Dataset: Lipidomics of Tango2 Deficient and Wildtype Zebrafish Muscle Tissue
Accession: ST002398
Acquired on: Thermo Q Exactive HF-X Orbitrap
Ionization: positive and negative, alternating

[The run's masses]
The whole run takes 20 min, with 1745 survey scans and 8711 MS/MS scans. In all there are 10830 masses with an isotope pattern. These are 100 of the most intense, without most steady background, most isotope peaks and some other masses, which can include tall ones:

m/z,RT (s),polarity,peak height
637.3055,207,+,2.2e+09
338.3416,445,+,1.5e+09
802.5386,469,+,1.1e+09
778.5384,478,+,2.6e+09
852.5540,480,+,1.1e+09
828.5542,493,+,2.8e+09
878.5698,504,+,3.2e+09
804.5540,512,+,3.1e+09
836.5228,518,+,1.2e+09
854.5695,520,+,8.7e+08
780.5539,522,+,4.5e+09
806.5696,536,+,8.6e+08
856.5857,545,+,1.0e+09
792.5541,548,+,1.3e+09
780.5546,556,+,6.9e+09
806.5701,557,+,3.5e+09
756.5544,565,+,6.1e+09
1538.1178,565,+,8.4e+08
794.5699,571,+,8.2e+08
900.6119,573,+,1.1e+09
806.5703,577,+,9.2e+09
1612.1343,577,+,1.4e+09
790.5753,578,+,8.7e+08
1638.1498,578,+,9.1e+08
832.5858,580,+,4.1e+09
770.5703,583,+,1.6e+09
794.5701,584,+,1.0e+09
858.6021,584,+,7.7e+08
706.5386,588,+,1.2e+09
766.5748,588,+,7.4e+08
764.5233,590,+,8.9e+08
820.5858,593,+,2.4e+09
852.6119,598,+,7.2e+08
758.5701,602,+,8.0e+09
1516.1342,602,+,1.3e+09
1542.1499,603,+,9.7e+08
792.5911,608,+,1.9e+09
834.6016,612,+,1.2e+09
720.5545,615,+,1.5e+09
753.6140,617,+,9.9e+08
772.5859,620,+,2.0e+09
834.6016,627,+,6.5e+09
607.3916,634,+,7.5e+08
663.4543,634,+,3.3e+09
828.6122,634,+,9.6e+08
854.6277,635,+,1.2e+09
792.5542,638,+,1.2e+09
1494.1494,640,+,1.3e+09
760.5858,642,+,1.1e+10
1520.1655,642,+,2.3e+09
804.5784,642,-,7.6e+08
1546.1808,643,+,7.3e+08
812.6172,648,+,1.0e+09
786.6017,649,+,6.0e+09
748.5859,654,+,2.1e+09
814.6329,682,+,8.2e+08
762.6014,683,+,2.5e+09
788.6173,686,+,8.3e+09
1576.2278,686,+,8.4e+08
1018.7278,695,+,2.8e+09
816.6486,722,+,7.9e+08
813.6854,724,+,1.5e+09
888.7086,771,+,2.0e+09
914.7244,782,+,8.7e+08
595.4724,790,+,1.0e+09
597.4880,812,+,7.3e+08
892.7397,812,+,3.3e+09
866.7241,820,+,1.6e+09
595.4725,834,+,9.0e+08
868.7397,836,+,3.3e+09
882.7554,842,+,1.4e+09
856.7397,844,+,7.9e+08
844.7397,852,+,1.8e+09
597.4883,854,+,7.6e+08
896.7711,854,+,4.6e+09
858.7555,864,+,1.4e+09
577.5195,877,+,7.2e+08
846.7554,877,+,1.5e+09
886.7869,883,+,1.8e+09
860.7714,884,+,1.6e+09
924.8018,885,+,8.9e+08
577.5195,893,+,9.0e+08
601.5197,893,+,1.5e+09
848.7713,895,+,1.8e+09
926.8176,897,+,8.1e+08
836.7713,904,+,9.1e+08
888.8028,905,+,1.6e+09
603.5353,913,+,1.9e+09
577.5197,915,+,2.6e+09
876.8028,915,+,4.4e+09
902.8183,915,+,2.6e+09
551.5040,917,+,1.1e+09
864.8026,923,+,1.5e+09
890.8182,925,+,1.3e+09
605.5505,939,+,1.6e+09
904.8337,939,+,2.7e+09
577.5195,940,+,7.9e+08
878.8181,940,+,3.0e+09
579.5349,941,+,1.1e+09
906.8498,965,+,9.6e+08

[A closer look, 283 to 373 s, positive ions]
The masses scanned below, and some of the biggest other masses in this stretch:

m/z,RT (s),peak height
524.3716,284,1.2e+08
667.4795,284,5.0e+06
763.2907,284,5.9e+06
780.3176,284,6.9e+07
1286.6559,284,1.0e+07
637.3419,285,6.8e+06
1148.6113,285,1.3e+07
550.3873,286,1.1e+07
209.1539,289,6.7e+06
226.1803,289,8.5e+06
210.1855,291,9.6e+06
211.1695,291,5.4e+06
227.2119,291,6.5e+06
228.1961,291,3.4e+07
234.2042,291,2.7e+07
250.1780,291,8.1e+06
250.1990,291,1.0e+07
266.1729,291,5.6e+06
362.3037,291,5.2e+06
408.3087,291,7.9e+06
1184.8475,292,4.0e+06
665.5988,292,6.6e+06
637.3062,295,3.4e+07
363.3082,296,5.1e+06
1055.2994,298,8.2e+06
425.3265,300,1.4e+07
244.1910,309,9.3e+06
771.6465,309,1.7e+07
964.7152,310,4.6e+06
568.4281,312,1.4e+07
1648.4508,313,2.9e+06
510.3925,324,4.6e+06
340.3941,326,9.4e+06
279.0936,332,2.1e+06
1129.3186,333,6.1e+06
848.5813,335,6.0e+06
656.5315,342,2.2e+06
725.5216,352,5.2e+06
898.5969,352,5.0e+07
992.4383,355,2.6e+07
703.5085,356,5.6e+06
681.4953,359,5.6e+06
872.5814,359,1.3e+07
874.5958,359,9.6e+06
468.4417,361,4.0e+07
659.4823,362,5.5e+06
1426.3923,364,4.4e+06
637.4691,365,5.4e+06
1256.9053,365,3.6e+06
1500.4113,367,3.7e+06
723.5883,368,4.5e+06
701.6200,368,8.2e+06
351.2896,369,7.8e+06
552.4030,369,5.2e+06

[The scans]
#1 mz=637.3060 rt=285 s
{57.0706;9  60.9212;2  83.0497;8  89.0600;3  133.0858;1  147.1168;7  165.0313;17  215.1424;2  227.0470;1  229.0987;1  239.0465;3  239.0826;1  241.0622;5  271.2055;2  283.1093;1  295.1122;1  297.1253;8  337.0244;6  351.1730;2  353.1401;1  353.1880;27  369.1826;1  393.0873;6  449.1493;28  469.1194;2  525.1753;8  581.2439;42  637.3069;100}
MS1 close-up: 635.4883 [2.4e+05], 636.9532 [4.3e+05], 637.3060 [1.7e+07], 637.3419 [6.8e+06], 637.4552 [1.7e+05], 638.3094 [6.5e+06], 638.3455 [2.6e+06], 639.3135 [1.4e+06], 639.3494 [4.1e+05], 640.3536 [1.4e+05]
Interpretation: Likely formula C33H50O8P2 ([M+H]+, ion C33H51O8P2+). This scan alone may not settle the call. (p = 0.71).
Possible structures for C33H50O8P2 [M+H]+ (probability): 0.27 CC(C)(C)c1ccc(OP2(=O)OCC3(CO2)COP(=O)(Oc2ccc(C(C)(C)C)cc2C(C)(C)C)OC3)c(C(C)(C)C)c1; 0.73 not listed

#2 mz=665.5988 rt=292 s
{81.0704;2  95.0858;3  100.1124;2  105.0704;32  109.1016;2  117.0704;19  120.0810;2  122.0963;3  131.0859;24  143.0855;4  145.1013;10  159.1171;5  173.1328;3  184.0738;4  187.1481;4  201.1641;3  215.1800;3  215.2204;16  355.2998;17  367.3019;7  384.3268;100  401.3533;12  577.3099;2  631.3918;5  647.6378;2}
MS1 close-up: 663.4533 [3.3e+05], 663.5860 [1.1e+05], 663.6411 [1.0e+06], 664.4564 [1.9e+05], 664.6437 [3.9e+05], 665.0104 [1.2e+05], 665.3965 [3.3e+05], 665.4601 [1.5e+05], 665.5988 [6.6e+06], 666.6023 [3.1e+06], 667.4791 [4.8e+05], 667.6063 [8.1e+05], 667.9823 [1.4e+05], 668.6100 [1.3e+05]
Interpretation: Best ion formula, uncertain: C44H77N2O2+. (p = 0.53).
Possible structures for C44H76N2O2 [M+H]+ (probability): 0.10 CCCCCCCCC=CCCCCCCCC(=O)NCc1cccc(CNC(=O)CCCCCCCC=CCCCCCCCC)c1; 0.05 CCCCCCCCC=CCCCCCCCC(=O)NCc1ccc(CNC(=O)CCCCCCCC=CCCCCCCCC)cc1; 0.85 not listed

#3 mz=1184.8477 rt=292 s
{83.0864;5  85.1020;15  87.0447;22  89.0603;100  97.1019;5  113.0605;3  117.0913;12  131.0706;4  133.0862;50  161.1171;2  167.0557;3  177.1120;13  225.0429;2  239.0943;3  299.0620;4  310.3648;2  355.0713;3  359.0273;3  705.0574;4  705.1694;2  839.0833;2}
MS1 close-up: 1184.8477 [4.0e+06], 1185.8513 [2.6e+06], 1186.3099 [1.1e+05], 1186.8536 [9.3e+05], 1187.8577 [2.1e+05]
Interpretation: Likely formula C58H118O22 ([M+NH4]+, ion C58H122NO22+). (p = 0.73).
Possible structures for C58H118O22 [M+NH4]+ (probability): 0.21 CCCCCCCCCCCCCCCCOCCOCCOCCOCCOCCOCCOCCOCCOCCOCCOCCOCCOCCOCCOCCOCCOCCOCCOCCOCCOCCO; 0.79 not listed

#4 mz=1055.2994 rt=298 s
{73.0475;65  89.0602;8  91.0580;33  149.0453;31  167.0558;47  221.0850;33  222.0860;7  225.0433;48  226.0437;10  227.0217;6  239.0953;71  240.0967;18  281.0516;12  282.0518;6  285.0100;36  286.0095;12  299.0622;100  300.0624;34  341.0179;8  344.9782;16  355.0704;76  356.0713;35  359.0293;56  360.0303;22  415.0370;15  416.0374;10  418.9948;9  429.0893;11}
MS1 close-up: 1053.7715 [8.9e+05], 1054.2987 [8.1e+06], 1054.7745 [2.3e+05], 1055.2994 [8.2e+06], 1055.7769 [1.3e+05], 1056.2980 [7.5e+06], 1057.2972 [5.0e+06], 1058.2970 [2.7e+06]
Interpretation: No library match. Formula: undetermined. Small ions: 149.0453 C5H9O5+, 89.0602 C4H9O2+.

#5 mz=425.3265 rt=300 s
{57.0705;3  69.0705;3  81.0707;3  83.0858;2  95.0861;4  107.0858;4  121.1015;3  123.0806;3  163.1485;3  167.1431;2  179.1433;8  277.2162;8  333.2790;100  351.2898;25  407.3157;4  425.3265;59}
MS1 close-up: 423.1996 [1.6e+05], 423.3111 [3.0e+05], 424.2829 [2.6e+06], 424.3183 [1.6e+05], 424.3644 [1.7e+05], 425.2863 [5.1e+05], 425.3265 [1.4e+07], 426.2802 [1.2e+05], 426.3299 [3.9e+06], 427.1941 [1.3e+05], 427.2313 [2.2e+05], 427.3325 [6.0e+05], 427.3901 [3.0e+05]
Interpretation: Likely formula C25H44O5 ([M+H]+, ion C25H45O5+).

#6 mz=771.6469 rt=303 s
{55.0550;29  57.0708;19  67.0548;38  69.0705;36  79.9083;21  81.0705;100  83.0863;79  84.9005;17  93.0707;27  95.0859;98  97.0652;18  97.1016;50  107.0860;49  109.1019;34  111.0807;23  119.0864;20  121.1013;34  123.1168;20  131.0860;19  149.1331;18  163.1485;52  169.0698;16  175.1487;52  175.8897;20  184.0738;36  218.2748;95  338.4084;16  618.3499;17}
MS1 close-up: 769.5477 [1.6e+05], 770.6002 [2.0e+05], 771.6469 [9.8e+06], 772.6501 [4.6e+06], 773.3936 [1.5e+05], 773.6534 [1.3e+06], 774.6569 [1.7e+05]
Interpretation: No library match. Formula: undetermined. Small ions: 163.1485 C12H19+, 97.1016 C7H13+, 95.0859 C7H11+, 83.0863 C6H11+, 81.0705 C6H9+.

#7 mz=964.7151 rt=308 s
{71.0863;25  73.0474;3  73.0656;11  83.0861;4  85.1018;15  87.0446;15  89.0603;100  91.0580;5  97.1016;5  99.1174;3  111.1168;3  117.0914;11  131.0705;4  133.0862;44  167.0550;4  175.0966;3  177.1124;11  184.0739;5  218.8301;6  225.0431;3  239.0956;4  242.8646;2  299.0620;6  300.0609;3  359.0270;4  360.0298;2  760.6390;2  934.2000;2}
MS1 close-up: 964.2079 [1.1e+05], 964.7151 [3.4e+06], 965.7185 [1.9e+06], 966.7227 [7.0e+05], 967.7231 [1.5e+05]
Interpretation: Likely formula C48H98O17 ([M+NH4]+, ion C48H102NO17+). (p = 0.94)

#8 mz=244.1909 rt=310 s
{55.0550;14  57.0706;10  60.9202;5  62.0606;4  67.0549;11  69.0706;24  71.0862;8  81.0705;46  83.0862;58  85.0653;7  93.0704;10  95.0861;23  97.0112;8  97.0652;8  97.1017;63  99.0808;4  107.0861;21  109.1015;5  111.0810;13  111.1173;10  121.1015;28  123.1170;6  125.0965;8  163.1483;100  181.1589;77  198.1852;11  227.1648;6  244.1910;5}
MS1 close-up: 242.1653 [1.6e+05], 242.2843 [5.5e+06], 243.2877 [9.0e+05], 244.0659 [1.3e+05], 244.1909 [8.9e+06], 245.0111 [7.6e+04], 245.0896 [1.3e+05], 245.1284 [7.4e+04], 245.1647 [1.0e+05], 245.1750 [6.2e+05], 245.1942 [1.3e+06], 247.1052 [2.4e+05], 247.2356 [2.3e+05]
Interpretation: Composition C13H26NO3+; not identified further. (p = 1.00)

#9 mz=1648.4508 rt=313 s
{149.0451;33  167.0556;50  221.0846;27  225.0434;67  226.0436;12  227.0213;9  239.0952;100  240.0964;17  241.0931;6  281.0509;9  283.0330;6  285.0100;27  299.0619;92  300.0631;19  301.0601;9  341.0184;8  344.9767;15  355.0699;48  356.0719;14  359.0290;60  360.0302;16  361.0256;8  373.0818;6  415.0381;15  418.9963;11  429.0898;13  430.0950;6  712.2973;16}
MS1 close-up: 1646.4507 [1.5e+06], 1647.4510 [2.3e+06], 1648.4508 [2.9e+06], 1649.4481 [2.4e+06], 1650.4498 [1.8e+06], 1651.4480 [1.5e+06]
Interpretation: Reads as siloxane background ion. (p = 0.95)

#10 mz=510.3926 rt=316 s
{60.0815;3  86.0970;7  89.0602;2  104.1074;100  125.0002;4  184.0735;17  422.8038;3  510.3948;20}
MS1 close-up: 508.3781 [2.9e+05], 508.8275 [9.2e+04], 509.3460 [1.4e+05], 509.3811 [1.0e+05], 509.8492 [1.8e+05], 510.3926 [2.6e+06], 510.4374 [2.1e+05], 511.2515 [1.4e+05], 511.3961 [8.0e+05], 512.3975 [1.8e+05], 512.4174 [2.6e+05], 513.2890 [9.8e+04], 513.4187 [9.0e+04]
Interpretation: C26H56NO6P, seen as [M+H]+: LPC O-18:0. Branching and the place of the chain on the backbone are not determined. Class: ether lysophosphatidylcholine.

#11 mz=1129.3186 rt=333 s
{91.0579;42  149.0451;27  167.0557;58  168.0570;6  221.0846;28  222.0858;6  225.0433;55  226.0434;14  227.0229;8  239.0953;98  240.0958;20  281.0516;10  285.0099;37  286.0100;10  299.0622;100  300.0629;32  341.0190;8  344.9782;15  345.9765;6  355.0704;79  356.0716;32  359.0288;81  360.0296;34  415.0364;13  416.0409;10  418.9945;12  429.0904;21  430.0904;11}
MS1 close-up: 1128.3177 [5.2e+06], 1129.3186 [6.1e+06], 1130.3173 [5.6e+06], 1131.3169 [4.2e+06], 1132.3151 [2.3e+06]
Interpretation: Reads as siloxane background ion. (p = 0.95)

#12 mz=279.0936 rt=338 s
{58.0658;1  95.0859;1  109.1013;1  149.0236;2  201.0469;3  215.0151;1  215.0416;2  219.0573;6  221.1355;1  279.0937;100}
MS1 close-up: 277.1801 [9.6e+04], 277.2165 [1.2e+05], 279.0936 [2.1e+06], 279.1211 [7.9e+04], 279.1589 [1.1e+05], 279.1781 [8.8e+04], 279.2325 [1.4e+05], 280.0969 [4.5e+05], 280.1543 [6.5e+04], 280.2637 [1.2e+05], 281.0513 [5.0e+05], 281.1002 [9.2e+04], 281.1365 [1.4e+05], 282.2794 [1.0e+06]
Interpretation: Best ion formula, uncertain: C18H16OP+.

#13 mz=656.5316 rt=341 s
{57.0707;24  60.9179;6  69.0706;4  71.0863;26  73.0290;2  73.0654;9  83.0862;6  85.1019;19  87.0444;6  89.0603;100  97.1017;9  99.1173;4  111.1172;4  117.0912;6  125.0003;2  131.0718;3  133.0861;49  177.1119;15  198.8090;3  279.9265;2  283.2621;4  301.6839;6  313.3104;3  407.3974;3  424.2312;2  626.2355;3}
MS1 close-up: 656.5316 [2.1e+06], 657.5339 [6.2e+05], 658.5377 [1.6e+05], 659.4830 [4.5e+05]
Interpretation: [M+NH4]+ of C34H70O10; probably CCCCCCCCCCCCCCCCOCCOCCOCCOCCOCCOCCOCCOCCOCCO or a near isomer. (p = 0.71) Likely class: Organooxygen compounds.

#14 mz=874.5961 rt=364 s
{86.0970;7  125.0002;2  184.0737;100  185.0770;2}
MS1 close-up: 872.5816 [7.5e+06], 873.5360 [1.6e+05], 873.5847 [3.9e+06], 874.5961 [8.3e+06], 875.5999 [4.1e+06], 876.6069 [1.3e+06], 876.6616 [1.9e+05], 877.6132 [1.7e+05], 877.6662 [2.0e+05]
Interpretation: Likely the lipid PC 42:8;O (C50H84NO9P, [M+H]+). (p = 0.83)

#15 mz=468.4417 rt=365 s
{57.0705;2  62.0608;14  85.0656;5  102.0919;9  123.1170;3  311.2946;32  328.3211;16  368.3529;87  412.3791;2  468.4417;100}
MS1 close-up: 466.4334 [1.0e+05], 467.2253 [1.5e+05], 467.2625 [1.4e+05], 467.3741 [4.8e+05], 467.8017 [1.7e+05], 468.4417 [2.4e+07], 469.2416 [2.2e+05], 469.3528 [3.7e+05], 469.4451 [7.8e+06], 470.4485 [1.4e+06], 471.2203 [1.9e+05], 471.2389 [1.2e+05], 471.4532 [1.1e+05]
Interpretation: [M+H]+ of C29H57NO3; probably CCCCCCCCCCCCCCCCCC(=O)OCCN1C(C)(C)CC(O)CC1(C)C or a near isomer. (p = 0.72)

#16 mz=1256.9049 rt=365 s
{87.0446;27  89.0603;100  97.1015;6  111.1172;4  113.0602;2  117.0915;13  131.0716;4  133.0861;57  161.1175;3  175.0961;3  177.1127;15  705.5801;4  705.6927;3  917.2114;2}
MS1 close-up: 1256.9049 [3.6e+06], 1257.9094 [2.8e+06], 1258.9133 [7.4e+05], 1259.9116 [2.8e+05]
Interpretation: Likely formula C62H126O23 ([M+NH4]+, ion C62H130NO23+). (p = 0.73).
Possible structures for C62H126O23 [M+NH4]+ (probability): 0.41 CCCCCCCCCCCCCCCCCCOCCOCCOCCOCCOCCOCCOCCOCCOCCOCCOCCOCCOCCOCCOCCOCCOCCOCCOCCOCCOCCOCCO; 0.59 not listed

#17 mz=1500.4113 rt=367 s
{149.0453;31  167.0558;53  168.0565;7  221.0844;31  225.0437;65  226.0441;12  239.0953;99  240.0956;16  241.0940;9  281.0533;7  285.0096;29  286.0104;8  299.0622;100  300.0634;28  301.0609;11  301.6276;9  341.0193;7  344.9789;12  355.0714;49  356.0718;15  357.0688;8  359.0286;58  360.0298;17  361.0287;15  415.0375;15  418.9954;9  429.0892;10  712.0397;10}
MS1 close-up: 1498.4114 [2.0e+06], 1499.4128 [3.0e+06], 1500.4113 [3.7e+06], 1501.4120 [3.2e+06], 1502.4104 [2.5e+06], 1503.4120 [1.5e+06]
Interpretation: Reads as siloxane background ion. (p = 0.95)

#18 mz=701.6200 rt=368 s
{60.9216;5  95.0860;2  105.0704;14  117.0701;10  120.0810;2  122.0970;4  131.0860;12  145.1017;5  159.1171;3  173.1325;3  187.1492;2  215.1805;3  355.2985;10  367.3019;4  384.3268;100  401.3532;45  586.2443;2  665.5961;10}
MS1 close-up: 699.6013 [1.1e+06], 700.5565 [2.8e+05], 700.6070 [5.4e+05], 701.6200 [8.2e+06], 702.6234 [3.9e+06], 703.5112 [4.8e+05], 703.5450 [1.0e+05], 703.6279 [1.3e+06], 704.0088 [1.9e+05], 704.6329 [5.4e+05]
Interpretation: Best ion formula, uncertain: C44H81N2O4+. (p = 0.67).
Possible structures for C44H80N2O4 [M+H]+ (probability): 0.43 CCCCCCC(O)CCCCCCCCCCC(=O)NCc1cccc(CNC(=O)CCCCCCCCCCC(O)CCCCCC)c1; 0.57 not listed

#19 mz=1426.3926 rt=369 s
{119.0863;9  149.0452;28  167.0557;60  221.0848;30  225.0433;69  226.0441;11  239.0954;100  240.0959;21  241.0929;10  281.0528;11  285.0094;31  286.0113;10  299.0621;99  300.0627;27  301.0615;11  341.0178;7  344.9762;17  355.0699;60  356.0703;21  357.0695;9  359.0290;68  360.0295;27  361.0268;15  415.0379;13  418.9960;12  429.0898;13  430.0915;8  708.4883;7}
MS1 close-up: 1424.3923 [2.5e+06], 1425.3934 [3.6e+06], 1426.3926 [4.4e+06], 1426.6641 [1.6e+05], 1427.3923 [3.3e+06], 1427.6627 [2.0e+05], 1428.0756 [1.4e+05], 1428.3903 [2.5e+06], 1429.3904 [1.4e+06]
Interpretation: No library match. Formula: undetermined. Small ions: 149.0452 C5H9O5+, 119.0863 C9H11+.

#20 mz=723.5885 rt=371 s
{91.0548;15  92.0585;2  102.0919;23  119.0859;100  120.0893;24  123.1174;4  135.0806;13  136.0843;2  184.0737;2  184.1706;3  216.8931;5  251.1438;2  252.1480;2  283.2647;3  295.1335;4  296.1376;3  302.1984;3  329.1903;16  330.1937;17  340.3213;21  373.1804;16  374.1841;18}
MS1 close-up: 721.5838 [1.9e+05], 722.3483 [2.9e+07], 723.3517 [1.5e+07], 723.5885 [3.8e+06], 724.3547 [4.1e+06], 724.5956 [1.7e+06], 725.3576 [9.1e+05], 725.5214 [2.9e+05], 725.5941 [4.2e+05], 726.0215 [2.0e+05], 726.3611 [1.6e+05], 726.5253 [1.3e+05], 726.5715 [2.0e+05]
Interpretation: Best ion formula, uncertain: C42H79N2O7+. This scan alone may not settle the call. (p = 0.75) The spectrum may be mixed.

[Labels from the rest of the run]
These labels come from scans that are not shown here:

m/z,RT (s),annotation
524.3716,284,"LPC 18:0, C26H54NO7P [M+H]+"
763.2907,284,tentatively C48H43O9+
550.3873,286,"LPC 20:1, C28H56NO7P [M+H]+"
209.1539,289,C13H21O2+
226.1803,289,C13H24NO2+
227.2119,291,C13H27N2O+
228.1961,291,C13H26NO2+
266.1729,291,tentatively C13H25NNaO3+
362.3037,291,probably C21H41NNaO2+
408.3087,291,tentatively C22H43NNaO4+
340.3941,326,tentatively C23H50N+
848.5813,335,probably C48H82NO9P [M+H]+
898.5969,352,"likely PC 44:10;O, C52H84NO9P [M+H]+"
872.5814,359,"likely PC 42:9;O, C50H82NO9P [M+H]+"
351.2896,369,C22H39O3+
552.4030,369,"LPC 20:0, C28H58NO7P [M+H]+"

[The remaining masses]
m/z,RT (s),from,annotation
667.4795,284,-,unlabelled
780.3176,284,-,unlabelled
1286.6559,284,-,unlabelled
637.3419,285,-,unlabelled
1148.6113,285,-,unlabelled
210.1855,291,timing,probably [M+H-H2O]+ of the molecule that gives 228.1961 (C13H25NO2)
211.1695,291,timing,probably [M+H-NH3]+ of the molecule that gives 228.1961 (C13H25NO2)
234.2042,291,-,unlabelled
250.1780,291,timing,probably [M+Na]+ of the molecule that gives 228.1961 (C13H25NO2)
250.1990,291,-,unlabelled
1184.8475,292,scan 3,probably C58H118O22 [M+NH4]+
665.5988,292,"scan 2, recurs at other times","tentatively C44H77N2O2+ (perhaps background, or a peak's tail)"
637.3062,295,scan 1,probably C33H50O8P2 [M+H]+
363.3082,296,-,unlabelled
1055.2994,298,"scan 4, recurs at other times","unlabelled (perhaps background, or a peak's tail)"
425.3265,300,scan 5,probably C25H44O5 [M+H]+
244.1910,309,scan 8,C13H26NO3+
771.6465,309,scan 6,unlabelled
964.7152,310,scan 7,probably C48H98O17 [M+NH4]+
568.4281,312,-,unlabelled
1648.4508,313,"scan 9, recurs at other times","probably a siloxane background ion (perhaps background, or a peak's tail)"
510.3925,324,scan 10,"putatively LPC O-18:0, C26H56NO6P [M+H]+"
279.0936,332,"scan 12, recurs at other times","tentatively C18H16OP+ (perhaps background, or a peak's tail)"
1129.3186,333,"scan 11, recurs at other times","probably a siloxane background ion (perhaps background, or a peak's tail)"
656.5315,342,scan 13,"likely CCCCCCCCCCCCCCCCOCCOCCOCCOCCOCCOCCOCCOCCOCCO or an isomer, C34H70O10 [M+NH4]+, usually a lab contaminant"
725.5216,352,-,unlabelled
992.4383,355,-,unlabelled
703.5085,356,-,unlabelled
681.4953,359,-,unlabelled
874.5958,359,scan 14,"likely PC 42:8;O, C50H84NO9P [M+H]+"
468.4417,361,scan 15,"likely CCCCCCCCCCCCCCCCCC(=O)OCCN1C(C)(C)CC(O)CC1(C)C or an isomer, C29H57NO3 [M+H]+, usually a lab contaminant"
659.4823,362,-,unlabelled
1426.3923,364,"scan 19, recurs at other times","unlabelled (perhaps background, or a peak's tail)"
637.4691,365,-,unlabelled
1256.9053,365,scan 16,probably C62H126O23 [M+NH4]+
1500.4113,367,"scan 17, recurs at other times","probably a siloxane background ion (perhaps background, or a peak's tail)"
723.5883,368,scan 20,tentatively C42H79N2O7+ (the spectrum may be mixed)
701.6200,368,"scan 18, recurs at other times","tentatively C44H81N2O4+ (perhaps background, or a peak's tail)"

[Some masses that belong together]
- At 291 s, 4 masses probably come from one molecule, C13H25NO2: 228.1961 [M+H]+, 250.1780 [M+Na]+, 210.1855 [M+H-H2O]+ and 211.1695 [M+H-NH3]+.